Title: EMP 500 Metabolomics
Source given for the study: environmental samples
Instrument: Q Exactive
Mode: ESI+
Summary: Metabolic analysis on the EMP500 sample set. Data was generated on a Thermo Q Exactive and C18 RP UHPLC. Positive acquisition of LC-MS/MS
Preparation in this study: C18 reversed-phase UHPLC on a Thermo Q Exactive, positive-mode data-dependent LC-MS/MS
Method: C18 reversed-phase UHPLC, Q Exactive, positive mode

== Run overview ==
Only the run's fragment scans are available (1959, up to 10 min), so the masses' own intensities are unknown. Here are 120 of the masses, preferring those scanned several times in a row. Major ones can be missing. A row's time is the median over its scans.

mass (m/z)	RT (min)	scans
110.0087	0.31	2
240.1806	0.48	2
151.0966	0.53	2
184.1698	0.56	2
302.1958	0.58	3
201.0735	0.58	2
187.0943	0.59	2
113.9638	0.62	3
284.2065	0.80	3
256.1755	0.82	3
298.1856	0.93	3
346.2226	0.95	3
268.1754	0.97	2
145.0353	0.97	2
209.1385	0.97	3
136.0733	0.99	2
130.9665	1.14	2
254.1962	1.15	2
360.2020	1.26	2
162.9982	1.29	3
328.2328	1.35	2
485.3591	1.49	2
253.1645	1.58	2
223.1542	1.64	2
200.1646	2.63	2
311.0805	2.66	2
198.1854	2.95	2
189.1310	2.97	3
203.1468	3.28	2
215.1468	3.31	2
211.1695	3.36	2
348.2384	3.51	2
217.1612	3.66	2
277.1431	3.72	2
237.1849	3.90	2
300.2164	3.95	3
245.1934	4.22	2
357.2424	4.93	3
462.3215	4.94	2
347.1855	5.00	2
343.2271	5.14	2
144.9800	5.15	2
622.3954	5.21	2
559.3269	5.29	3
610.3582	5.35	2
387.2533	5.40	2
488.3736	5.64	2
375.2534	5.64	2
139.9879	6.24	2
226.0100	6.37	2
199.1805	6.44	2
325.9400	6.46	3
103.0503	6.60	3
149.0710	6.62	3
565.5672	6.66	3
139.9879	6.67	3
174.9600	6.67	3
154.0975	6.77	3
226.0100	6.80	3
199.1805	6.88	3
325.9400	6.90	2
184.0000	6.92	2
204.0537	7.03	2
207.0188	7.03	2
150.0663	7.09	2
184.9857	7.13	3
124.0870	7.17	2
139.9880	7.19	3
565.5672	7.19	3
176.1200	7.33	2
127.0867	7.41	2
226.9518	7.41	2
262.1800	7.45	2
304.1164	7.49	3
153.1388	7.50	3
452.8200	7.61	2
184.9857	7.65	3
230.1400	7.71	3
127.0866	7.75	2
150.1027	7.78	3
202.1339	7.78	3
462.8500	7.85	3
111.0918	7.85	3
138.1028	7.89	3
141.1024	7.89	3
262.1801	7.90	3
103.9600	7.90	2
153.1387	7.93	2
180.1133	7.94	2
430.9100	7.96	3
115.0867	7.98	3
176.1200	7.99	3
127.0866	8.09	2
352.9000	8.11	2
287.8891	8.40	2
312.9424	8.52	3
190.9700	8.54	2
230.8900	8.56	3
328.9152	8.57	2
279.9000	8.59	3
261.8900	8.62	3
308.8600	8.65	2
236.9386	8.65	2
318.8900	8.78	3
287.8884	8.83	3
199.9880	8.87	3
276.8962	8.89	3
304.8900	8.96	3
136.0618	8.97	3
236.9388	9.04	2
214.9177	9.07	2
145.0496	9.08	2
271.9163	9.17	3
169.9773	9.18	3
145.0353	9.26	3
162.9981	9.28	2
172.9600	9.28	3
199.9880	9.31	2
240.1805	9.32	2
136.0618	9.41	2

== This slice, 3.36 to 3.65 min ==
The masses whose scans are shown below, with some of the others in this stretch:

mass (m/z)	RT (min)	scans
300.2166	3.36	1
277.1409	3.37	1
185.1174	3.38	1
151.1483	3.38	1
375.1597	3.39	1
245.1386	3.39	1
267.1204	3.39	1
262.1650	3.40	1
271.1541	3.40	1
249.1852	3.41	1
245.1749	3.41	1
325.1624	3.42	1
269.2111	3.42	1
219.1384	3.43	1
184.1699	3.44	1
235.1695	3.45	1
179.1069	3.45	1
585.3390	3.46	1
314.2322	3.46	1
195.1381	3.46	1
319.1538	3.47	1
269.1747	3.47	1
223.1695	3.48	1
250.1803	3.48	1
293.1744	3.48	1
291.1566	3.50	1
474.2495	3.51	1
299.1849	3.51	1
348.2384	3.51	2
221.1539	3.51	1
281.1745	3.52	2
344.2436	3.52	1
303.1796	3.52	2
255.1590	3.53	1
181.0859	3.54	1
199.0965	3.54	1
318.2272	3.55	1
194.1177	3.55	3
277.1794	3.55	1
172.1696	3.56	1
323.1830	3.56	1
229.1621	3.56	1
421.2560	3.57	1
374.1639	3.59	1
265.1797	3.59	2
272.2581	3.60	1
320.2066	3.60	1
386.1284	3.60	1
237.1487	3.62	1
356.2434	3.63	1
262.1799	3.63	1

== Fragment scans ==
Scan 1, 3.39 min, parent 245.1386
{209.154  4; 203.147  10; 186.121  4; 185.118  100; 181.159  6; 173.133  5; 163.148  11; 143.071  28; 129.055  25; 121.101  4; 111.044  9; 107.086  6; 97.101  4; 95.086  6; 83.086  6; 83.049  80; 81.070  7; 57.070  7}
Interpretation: Ion C12H21O5+, likely [M+H]+ of C12H20O5; structure open.
Peak assignments:
  57.070 C4H9+
  81.070 C6H9+
  83.049 C5H7O+
  83.086 C6H11+
  95.086 C7H11+
  97.101 C7H13+
  107.086 C8H11+
  111.044 C6H7O2+
  121.101 C9H13+
  129.055 C6H9O3+
  143.071 C7H11O3+
  185.118 C10H17O3+

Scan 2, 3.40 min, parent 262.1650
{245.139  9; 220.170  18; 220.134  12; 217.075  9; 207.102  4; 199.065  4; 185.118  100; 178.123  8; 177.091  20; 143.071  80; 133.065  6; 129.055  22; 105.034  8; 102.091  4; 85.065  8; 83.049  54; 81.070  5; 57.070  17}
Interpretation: Elutes with scan 1, and the two masses fit one molecule, C12H20O5, as [M+H]+ there and [M+NH4]+ here. So this ion is probably C12H24NO5+.
Peak assignments:
  57.070 C4H9+
  81.070 C6H9+
  83.049 C5H7O+
  85.065 C5H9O+
  105.034 C7H5O+
  129.055 C6H9O3+
  133.065 C9H9O+
  143.071 C7H11O3+
  177.091 C11H13O2+
  178.123 C11H16NO+
  185.118 C10H17O3+
  245.139 C12H21O5+

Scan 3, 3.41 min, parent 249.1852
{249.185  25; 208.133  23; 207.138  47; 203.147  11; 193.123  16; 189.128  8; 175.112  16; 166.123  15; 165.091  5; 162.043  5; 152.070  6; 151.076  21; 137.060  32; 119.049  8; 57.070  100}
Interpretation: Ion C16H25O2+, likely [M+H]+ of C16H24O2; structure open.
Peak assignments:
  57.070 C4H9+
  119.049 C8H7O+
  137.060 C8H9O2+
  151.076 C9H11O2+
  165.091 C10H13O2+
  175.112 C12H15O+
  189.128 C13H17O+
  193.123 C12H17O2+
  207.138 C13H19O2+
  249.185 C16H25O2+ (precursor)

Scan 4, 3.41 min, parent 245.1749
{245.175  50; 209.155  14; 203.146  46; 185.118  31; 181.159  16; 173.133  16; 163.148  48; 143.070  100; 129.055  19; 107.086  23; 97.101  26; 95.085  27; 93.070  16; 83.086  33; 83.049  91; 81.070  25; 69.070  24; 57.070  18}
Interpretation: Ion C13H25O4+, likely [M+H]+ of C13H24O4; structure open.
Peak assignments:
  57.070 C4H9+
  69.070 C5H9+
  81.070 C6H9+
  83.049 C5H7O+
  83.086 C6H11+
  93.070 C7H9+
  95.085 C7H11+
  97.101 C7H13+
  107.086 C8H11+
  129.055 C6H9O3+
  143.070 C7H11O3+
  163.148 C12H19+
  173.133 C13H17+
  181.159 C12H21O+
  185.118 C10H17O3+
  209.155 C13H21O2+
  245.175 C13H25O4+ (precursor)

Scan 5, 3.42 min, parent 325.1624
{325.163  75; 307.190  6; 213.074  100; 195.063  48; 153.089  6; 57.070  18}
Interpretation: Ion C15H26NaO6+, likely [M+Na]+ of C15H26O6; structure open.
Peak assignments:
  57.070 C4H9+
  153.089 C7H14NaO2+
  195.063 C8H12NaO4+
  213.074 C8H14NaO5+
  325.163 C15H26NaO6+ (precursor)

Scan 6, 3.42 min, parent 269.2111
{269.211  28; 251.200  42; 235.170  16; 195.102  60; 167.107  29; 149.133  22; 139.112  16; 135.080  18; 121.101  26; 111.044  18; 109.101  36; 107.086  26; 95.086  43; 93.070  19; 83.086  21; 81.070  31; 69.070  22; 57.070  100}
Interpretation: The ion is C16H29O3+.
Peak assignments:
  57.070 C4H9+
  69.070 C5H9+
  81.070 C6H9+
  83.086 C6H11+
  93.070 C7H9+
  95.086 C7H11+
  107.086 C8H11+
  109.101 C8H13+
  111.044 C6H7O2+
  121.101 C9H13+
  135.080 C9H11O+
  139.112 C9H15O+
  149.133 C11H17+
  167.107 C10H15O2+
  235.170 C15H23O2+
  251.200 C16H27O2+
  269.211 C16H29O3+ (precursor)

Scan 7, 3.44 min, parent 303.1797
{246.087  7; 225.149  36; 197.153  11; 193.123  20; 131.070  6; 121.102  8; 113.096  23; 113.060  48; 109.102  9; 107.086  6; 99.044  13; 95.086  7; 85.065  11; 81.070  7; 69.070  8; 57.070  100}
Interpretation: Ion C15H27O6+, likely [M+H]+ of C15H26O6; structure open.
Peak assignments:
  57.070 C4H9+
  69.070 C5H9+
  81.070 C6H9+
  85.065 C5H9O+
  95.086 C7H11+
  99.044 C5H7O2+
  107.086 C8H11+
  109.102 C8H13+
  113.060 C6H9O2+
  113.096 C7H13O+
  121.102 C9H13+
  131.070 C6H11O3+
  193.123 C12H17O2+
  197.153 C12H21O2+
  225.149 C13H21O3+

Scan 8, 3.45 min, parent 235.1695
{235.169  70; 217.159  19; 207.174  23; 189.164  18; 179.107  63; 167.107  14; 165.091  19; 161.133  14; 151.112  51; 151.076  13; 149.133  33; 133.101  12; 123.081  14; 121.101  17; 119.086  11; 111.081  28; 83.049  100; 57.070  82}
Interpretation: The ion is C15H23O2+.
Peak assignments:
  57.070 C4H9+
  83.049 C5H7O+
  111.081 C7H11O+
  119.086 C9H11+
  121.101 C9H13+
  123.081 C8H11O+
  133.101 C10H13+
  149.133 C11H17+
  151.076 C9H11O2+
  151.112 C10H15O+
  161.133 C12H17+
  165.091 C10H13O2+
  167.107 C10H15O2+
  179.107 C11H15O2+
  189.164 C14H21+
  207.174 C14H23O+
  217.159 C15H21O+
  235.169 C15H23O2+ (precursor)

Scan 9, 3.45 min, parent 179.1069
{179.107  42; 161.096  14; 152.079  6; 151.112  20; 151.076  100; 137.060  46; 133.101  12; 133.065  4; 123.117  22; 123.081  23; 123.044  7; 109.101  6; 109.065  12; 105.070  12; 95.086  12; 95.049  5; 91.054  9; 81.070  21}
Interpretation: The ion is C11H15O2+.
Peak assignments:
  81.070 C6H9+
  91.054 C7H7+
  95.049 C6H7O+
  95.086 C7H11+
  105.070 C8H9+
  109.065 C7H9O+
  109.101 C8H13+
  123.044 C7H7O2+
  123.081 C8H11O+
  123.117 C9H15+
  133.065 C9H9O+
  133.101 C10H13+
  137.060 C8H9O2+
  151.076 C9H11O2+
  151.112 C10H15O+
  161.096 C11H13O+
  179.107 C11H15O2+ (precursor)

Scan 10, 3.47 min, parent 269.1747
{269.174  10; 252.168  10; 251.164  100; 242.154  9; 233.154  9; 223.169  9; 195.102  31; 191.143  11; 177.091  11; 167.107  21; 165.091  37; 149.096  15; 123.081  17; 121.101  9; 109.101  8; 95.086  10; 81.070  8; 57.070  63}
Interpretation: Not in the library, but it fragments like 2-((1S)-1-Hydroxypentyl)-4-methoxy-2,3-dihydropyran-6-one (CCCCC(O)C1CC(OC)=CC(=O)O1) offset by +54.0470 = +C4H6. Formula C15H24O4, [M+H]+. The formula is firmer than the structure.
Peak assignments:
  57.070 C4H9+
  81.070 C6H9+
  95.086 C7H11+
  109.101 C8H13+
  121.101 C9H13+
  123.081 C8H11O+
  149.096 C10H13O+
  165.091 C10H13O2+
  167.107 C10H15O2+
  191.143 C13H19O+
  195.102 C11H15O3+
  223.169 C14H23O2+
  233.154 C15H21O2+
  251.164 C15H23O3+
  269.174 C15H25O4+ (precursor)

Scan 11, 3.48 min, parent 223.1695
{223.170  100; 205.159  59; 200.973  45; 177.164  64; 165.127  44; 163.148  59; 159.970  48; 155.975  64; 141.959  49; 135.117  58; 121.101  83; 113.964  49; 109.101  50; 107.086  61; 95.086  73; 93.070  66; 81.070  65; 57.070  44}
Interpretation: The ion is C14H23O2+.
Peak assignments:
  57.070 C4H9+
  81.070 C6H9+
  93.070 C7H9+
  95.086 C7H11+
  107.086 C8H11+
  109.101 C8H13+
  121.101 C9H13+
  135.117 C10H15+
  163.148 C12H19+
  165.127 C11H17O+
  177.164 C13H21+
  205.159 C14H21O+
  223.170 C14H23O2+ (precursor)

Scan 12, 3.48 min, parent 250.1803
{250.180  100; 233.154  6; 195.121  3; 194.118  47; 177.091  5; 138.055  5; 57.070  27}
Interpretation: The ion is C15H24NO2+. Class: Benzene and substituted derivatives.
Peak assignments:
  57.070 C4H9+
  138.055 C7H8NO2+
  177.091 C11H13O2+
  194.118 C11H16NO2+
  233.154 C15H21O2+
  250.180 C15H24NO2+ (precursor)

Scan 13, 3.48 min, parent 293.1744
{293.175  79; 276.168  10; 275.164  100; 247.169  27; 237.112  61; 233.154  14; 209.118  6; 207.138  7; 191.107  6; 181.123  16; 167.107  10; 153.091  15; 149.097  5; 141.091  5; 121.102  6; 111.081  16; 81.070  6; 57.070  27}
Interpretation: Ion C17H25O4+, likely [M+H]+ of C17H24O4; structure open.
Peak assignments:
  57.070 C4H9+
  81.070 C6H9+
  111.081 C7H11O+
  121.102 C9H13+
  141.091 C8H13O2+
  149.097 C10H13O+
  153.091 C9H13O2+
  167.107 C10H15O2+
  181.123 C11H17O2+
  191.107 C12H15O2+
  207.138 C13H19O2+
  209.118 C12H17O3+
  233.154 C15H21O2+
  237.112 C13H17O4+
  247.169 C16H23O2+
  275.164 C17H23O3+
  293.175 C17H25O4+ (precursor)

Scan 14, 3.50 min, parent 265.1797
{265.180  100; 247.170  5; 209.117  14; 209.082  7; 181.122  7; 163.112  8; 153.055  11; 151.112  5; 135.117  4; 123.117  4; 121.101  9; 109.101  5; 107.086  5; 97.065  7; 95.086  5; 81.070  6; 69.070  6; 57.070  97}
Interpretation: Ion C16H25O3+, likely [M+H]+ of C16H24O3; structure open.
Peak assignments:
  57.070 C4H9+
  69.070 C5H9+
  81.070 C6H9+
  95.086 C7H11+
  97.065 C6H9O+
  107.086 C8H11+
  109.101 C8H13+
  121.101 C9H13+
  123.117 C9H15+
  135.117 C10H15+
  151.112 C10H15O+
  153.055 C8H9O3+
  163.112 C11H15O+
  181.122 C11H17O2+
  209.117 C12H17O3+
  247.170 C16H23O2+
  265.180 C16H25O3+ (precursor)

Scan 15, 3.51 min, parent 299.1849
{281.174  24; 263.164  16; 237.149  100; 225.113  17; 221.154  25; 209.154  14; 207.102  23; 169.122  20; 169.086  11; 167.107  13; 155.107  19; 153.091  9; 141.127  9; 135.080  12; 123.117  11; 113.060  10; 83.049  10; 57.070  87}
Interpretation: Ion formula probably C16H27O5+.
Peak assignments:
  57.070 C4H9+
  83.049 C5H7O+
  113.060 C6H9O2+
  123.117 C9H15+
  135.080 C9H11O+
  141.127 C9H17O+
  153.091 C9H13O2+
  155.107 C9H15O2+
  167.107 C10H15O2+
  169.086 C9H13O3+
  169.122 C10H17O2+
  209.154 C13H21O2+
  221.154 C14H21O2+
  225.113 C12H17O4+
  237.149 C14H21O3+
  263.164 C16H23O3+
  281.174 C16H25O4+

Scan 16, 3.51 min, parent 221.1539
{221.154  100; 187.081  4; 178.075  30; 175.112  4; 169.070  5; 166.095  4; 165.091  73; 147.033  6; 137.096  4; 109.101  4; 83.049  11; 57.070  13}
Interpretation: Ion C14H21O2+, likely [M+H]+ of C14H20O2; structure open.
Peak assignments:
  57.070 C4H9+
  83.049 C5H7O+
  109.101 C8H13+
  137.096 C9H13O+
  165.091 C10H13O2+
  175.112 C12H15O+
  221.154 C14H21O2+ (precursor)

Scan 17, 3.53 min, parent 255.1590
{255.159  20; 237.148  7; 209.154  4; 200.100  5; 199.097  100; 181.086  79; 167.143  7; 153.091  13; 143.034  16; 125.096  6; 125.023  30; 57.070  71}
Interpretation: Ion C14H23O4+, likely [M+H]+ of C14H22O4; structure open.
Ranked candidates for C14H22O4 [M+H]+:
  ditert-butyl (2Z,4E)-hexa-2,4-dienedioate, CC(C)(C)OC(=O)C=CC=CC(=O)OC(C)(C)C, p=0.04
  2,4-ditert-butylhexa-2,4-dienedioic acid, CC(C)(C)C(=CC(=O)O)C=C(C(=O)O)C(C)(C)C, p=0.04
  CC(C)COC(=O)C=CC=CC(=O)OCC(C)C (in silico), p=0.04
  something else, p=0.88
Peak assignments:
  57.070 C4H9+
  125.023 C6H5O3+
  125.096 C8H13O+
  143.034 C6H7O4+
  153.091 C9H13O2+
  167.143 C11H19O+
  181.086 C10H13O3+
  199.097 C10H15O4+
  209.154 C13H21O2+
  237.148 C14H21O3+
  255.159 C14H23O4+ (precursor)

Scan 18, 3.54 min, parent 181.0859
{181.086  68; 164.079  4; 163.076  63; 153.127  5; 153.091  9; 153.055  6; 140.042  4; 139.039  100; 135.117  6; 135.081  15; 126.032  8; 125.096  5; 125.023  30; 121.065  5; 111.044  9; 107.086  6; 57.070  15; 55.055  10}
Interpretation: The ion is C10H13O3+.
Peak assignments:
  55.055 C4H7+
  57.070 C4H9+
  107.086 C8H11+
  111.044 C6H7O2+
  121.065 C8H9O+
  125.023 C6H5O3+
  125.096 C8H13O+
  135.081 C9H11O+
  139.039 C7H7O3+
  153.055 C8H9O3+
  153.091 C9H13O2+
  163.076 C10H11O2+
  181.086 C10H13O3+ (precursor)

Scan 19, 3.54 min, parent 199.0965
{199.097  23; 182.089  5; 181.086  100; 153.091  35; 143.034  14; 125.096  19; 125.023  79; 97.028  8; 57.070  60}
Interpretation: The ion is C10H15O4+.
Peak assignments:
  57.070 C4H9+
  97.028 C5H5O2+
  125.023 C6H5O3+
  125.096 C8H13O+
  143.034 C6H7O4+
  153.091 C9H13O2+
  181.086 C10H13O3+
  199.097 C10H15O4+ (precursor)

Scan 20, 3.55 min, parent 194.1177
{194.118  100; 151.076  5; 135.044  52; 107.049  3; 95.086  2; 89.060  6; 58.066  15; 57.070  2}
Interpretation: The ion is C11H16NO2+.
Peak assignments:
  57.070 C4H9+
  58.066 C3H8N+
  95.086 C7H11+
  107.049 C7H7O+
  135.044 C8H7O2+
  151.076 C9H11O2+
  194.118 C11H16NO2+ (precursor)

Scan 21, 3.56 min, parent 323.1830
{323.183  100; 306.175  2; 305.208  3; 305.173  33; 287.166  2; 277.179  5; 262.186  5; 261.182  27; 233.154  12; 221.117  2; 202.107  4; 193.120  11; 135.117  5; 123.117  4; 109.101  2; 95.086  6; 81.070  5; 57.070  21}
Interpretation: Ion C16H28NaO5+, likely [M+Na]+ of C16H28O5; structure open.
Peak assignments:
  57.070 C4H9+
  81.070 C6H9+
  95.086 C7H11+
  109.101 C8H13+
  123.117 C9H15+
  135.117 C10H15+
  193.120 C10H18NaO2+
  221.117 C13H17O3+
  233.154 C15H21O2+
  261.182 C15H26NaO2+
  277.179 C15H26NaO3+
  305.173 C16H26NaO4+
  323.183 C16H28NaO5+ (precursor)

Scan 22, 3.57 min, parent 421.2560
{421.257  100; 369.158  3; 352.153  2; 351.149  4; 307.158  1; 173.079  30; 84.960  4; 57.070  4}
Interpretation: Ion formula probably C22H38NaO6+.
Ranked candidates for C22H38O6 [M+Na]+:
  CC(C)(C)C(O)C(C)(C)c1ccc(OCCOCCOCCOCCO)cc1 (in silico), p=0.11
  something else, p=0.89
Peak assignments:
  57.070 C4H9+
  173.079 C6H14NaO4+
  421.257 C22H38NaO6+ (precursor)

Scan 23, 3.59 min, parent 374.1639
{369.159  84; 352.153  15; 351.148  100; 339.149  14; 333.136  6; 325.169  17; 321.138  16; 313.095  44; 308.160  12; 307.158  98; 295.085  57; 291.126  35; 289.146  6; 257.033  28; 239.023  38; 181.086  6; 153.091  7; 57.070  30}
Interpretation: By mass alone: 57.070 C4H9+.

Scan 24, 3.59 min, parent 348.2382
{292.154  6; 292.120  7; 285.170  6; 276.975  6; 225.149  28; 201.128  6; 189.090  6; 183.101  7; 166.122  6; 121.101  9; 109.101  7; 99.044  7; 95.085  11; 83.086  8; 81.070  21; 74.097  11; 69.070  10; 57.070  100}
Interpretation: Ion C17H34NO6+, likely [M+NH4]+ of C17H30O6; structure open. Class: Fatty Acyls. A better scan would help confirm this.
Peak assignments:
  57.070 C4H9+
  69.070 C5H9+
  81.070 C6H9+
  83.086 C6H11+
  95.085 C7H11+
  99.044 C5H7O2+
  109.101 C8H13+
  121.101 C9H13+
  166.122 C10H16NO+
  189.090 C12H13O2+
  201.128 C14H17O+
  285.170 C15H25O5+

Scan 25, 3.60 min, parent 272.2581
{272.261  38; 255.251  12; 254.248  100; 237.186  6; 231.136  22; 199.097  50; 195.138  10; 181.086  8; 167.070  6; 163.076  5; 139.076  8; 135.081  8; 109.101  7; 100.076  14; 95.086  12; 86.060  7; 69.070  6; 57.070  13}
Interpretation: Ion C16H34NO2+, likely [M+H]+ of C16H33NO2; structure open.
Peak assignments:
  57.070 C4H9+
  69.070 C5H9+
  86.060 C4H8NO+
  95.086 C7H11+
  100.076 C5H10NO+
  109.101 C8H13+
  254.248 C16H32NO+
  272.261 C16H34NO2+ (precursor)

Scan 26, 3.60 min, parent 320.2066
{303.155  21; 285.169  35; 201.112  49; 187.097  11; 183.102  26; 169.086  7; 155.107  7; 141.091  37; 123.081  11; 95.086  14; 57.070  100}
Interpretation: Ion C15H30NO6+, likely [M+NH4]+ of C15H26O6; structure open.
Peak assignments:
  57.070 C4H9+
  95.086 C7H11+
  123.081 C8H11O+
  141.091 C8H13O2+
  155.107 C9H15O2+
  169.086 C9H13O3+
  187.097 C9H15O4+
  201.112 C10H17O4+
  285.169 C15H25O5+

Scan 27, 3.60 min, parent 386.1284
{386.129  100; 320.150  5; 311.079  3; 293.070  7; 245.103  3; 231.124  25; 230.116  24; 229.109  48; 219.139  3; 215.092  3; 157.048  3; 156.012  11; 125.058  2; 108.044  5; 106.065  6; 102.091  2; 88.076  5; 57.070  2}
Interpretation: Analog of Sulfapyrazole (Cc1cc(NS(=O)(=O)c2ccc(N)cc2)n(-c2ccccc2)n1); mass difference +57.0215, +C2H3NO. Formula C18H19N5O3S, [M+H]+. The formula is firmer than the structure.
Peak assignments:
  106.065 C7H8N+
  108.044 C6H6NO+
  156.012 C6H6NO2S+
  215.092 C11H11N4O+
  229.109 C12H13N4O+
  230.116 C12H14N4O+•
  231.124 C12H15N4O+
  293.070 C12H13N4O3S+
  386.129 C18H20N5O3S+ (precursor)

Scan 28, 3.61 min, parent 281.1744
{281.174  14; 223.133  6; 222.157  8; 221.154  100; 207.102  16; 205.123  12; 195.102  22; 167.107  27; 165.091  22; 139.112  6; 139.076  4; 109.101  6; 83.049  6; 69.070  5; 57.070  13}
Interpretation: The ion is C16H25O4+.
Peak assignments:
  57.070 C4H9+
  69.070 C5H9+
  83.049 C5H7O+
  109.101 C8H13+
  139.076 C8H11O2+
  139.112 C9H15O+
  165.091 C10H13O2+
  167.107 C10H15O2+
  195.102 C11H15O3+
  205.123 C13H17O2+
  207.102 C12H15O3+
  221.154 C14H21O2+
  223.133 C13H19O3+
  281.174 C16H25O4+ (precursor)

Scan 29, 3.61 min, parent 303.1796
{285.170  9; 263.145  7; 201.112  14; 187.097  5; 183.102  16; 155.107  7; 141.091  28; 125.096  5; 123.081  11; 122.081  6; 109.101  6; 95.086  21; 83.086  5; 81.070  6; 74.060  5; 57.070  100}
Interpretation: Ion formula probably C15H27O6+.
Peak assignments:
  57.070 C4H9+
  81.070 C6H9+
  83.086 C6H11+
  95.086 C7H11+
  109.101 C8H13+
  123.081 C8H11O+
  125.096 C8H13O+
  141.091 C8H13O2+
  155.107 C9H15O2+
  183.102 C10H15O3+
  187.097 C9H15O4+
  201.112 C10H17O4+
  285.170 C15H25O5+

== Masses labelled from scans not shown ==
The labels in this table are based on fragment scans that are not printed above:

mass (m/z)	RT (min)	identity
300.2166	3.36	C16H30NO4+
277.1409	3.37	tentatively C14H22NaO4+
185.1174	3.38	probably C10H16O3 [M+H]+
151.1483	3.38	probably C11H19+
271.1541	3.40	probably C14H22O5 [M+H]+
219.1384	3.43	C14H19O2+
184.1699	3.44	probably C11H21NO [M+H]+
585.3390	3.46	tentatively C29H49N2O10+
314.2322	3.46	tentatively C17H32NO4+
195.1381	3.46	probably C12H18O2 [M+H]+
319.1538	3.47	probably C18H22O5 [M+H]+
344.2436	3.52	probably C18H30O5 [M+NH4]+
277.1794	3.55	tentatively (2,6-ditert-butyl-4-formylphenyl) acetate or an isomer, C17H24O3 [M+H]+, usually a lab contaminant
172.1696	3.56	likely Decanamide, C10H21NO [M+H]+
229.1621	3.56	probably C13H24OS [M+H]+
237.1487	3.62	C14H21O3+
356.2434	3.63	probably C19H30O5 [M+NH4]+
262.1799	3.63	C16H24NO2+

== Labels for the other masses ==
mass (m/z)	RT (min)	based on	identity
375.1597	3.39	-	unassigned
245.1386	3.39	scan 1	probably C12H20O5 [M+H]+
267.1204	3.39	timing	probably [M+Na]+ of the molecule that gives 245.1386 (C12H20O5)
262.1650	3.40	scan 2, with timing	probably [M+NH4]+ of the molecule that gives 245.1386 (C12H20O5)
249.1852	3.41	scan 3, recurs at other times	probably C16H24O2 [M+H]+ (perhaps background, or a peak's tail)
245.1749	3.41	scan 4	probably C13H24O4 [M+H]+
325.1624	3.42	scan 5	probably C15H26O6 [M+Na]+
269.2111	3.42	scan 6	C16H29O3+
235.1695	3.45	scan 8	C15H23O2+
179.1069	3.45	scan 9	C11H15O2+
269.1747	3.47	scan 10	probably C15H24O4 [M+H]+
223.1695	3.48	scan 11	C14H23O2+
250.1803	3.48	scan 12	C15H24NO2+
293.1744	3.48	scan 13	probably C17H24O4 [M+H]+
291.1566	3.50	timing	probably [M+Na]+ of the molecule that gives 269.1747 (C15H24O4)
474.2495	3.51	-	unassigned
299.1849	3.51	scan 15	tentatively C16H27O5+
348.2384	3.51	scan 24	probably C17H30O6 [M+NH4]+
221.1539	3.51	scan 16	probably C14H20O2 [M+H]+
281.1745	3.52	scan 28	C16H25O4+
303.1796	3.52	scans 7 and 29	probably C15H26O6 [M+H]+
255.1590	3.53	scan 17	probably C14H22O4 [M+H]+
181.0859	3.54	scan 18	C10H13O3+
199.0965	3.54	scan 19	C10H15O4+
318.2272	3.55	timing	probably [M+NH4]+ of the molecule that gives 323.1830 (C16H28O5)
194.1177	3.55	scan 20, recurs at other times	C11H16NO2+ (perhaps background, or a peak's tail)
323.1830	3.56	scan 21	probably C16H28O5 [M+Na]+
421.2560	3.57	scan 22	tentatively C22H38NaO6+
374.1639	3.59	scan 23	unassigned
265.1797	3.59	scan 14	probably C16H24O3 [M+H]+
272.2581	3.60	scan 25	probably C16H33NO2 [M+H]+
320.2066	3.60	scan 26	probably C15H26O6 [M+NH4]+
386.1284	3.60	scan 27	probably C18H19N5O3S [M+H]+

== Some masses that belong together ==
- At 3.39 min, 3 masses probably come from one molecule, C12H20O5: 245.1386 [M+H]+, 267.1204 [M+Na]+ and 262.1650 [M+NH4]+.
- At 3.47 min, 2 masses probably come from one molecule, C15H24O4: 269.1747 [M+H]+ and 291.1566 [M+Na]+.
- At 3.56 min, 2 masses probably come from one molecule, C16H28O5: 323.1830 [M+Na]+ and 318.2272 [M+NH4]+.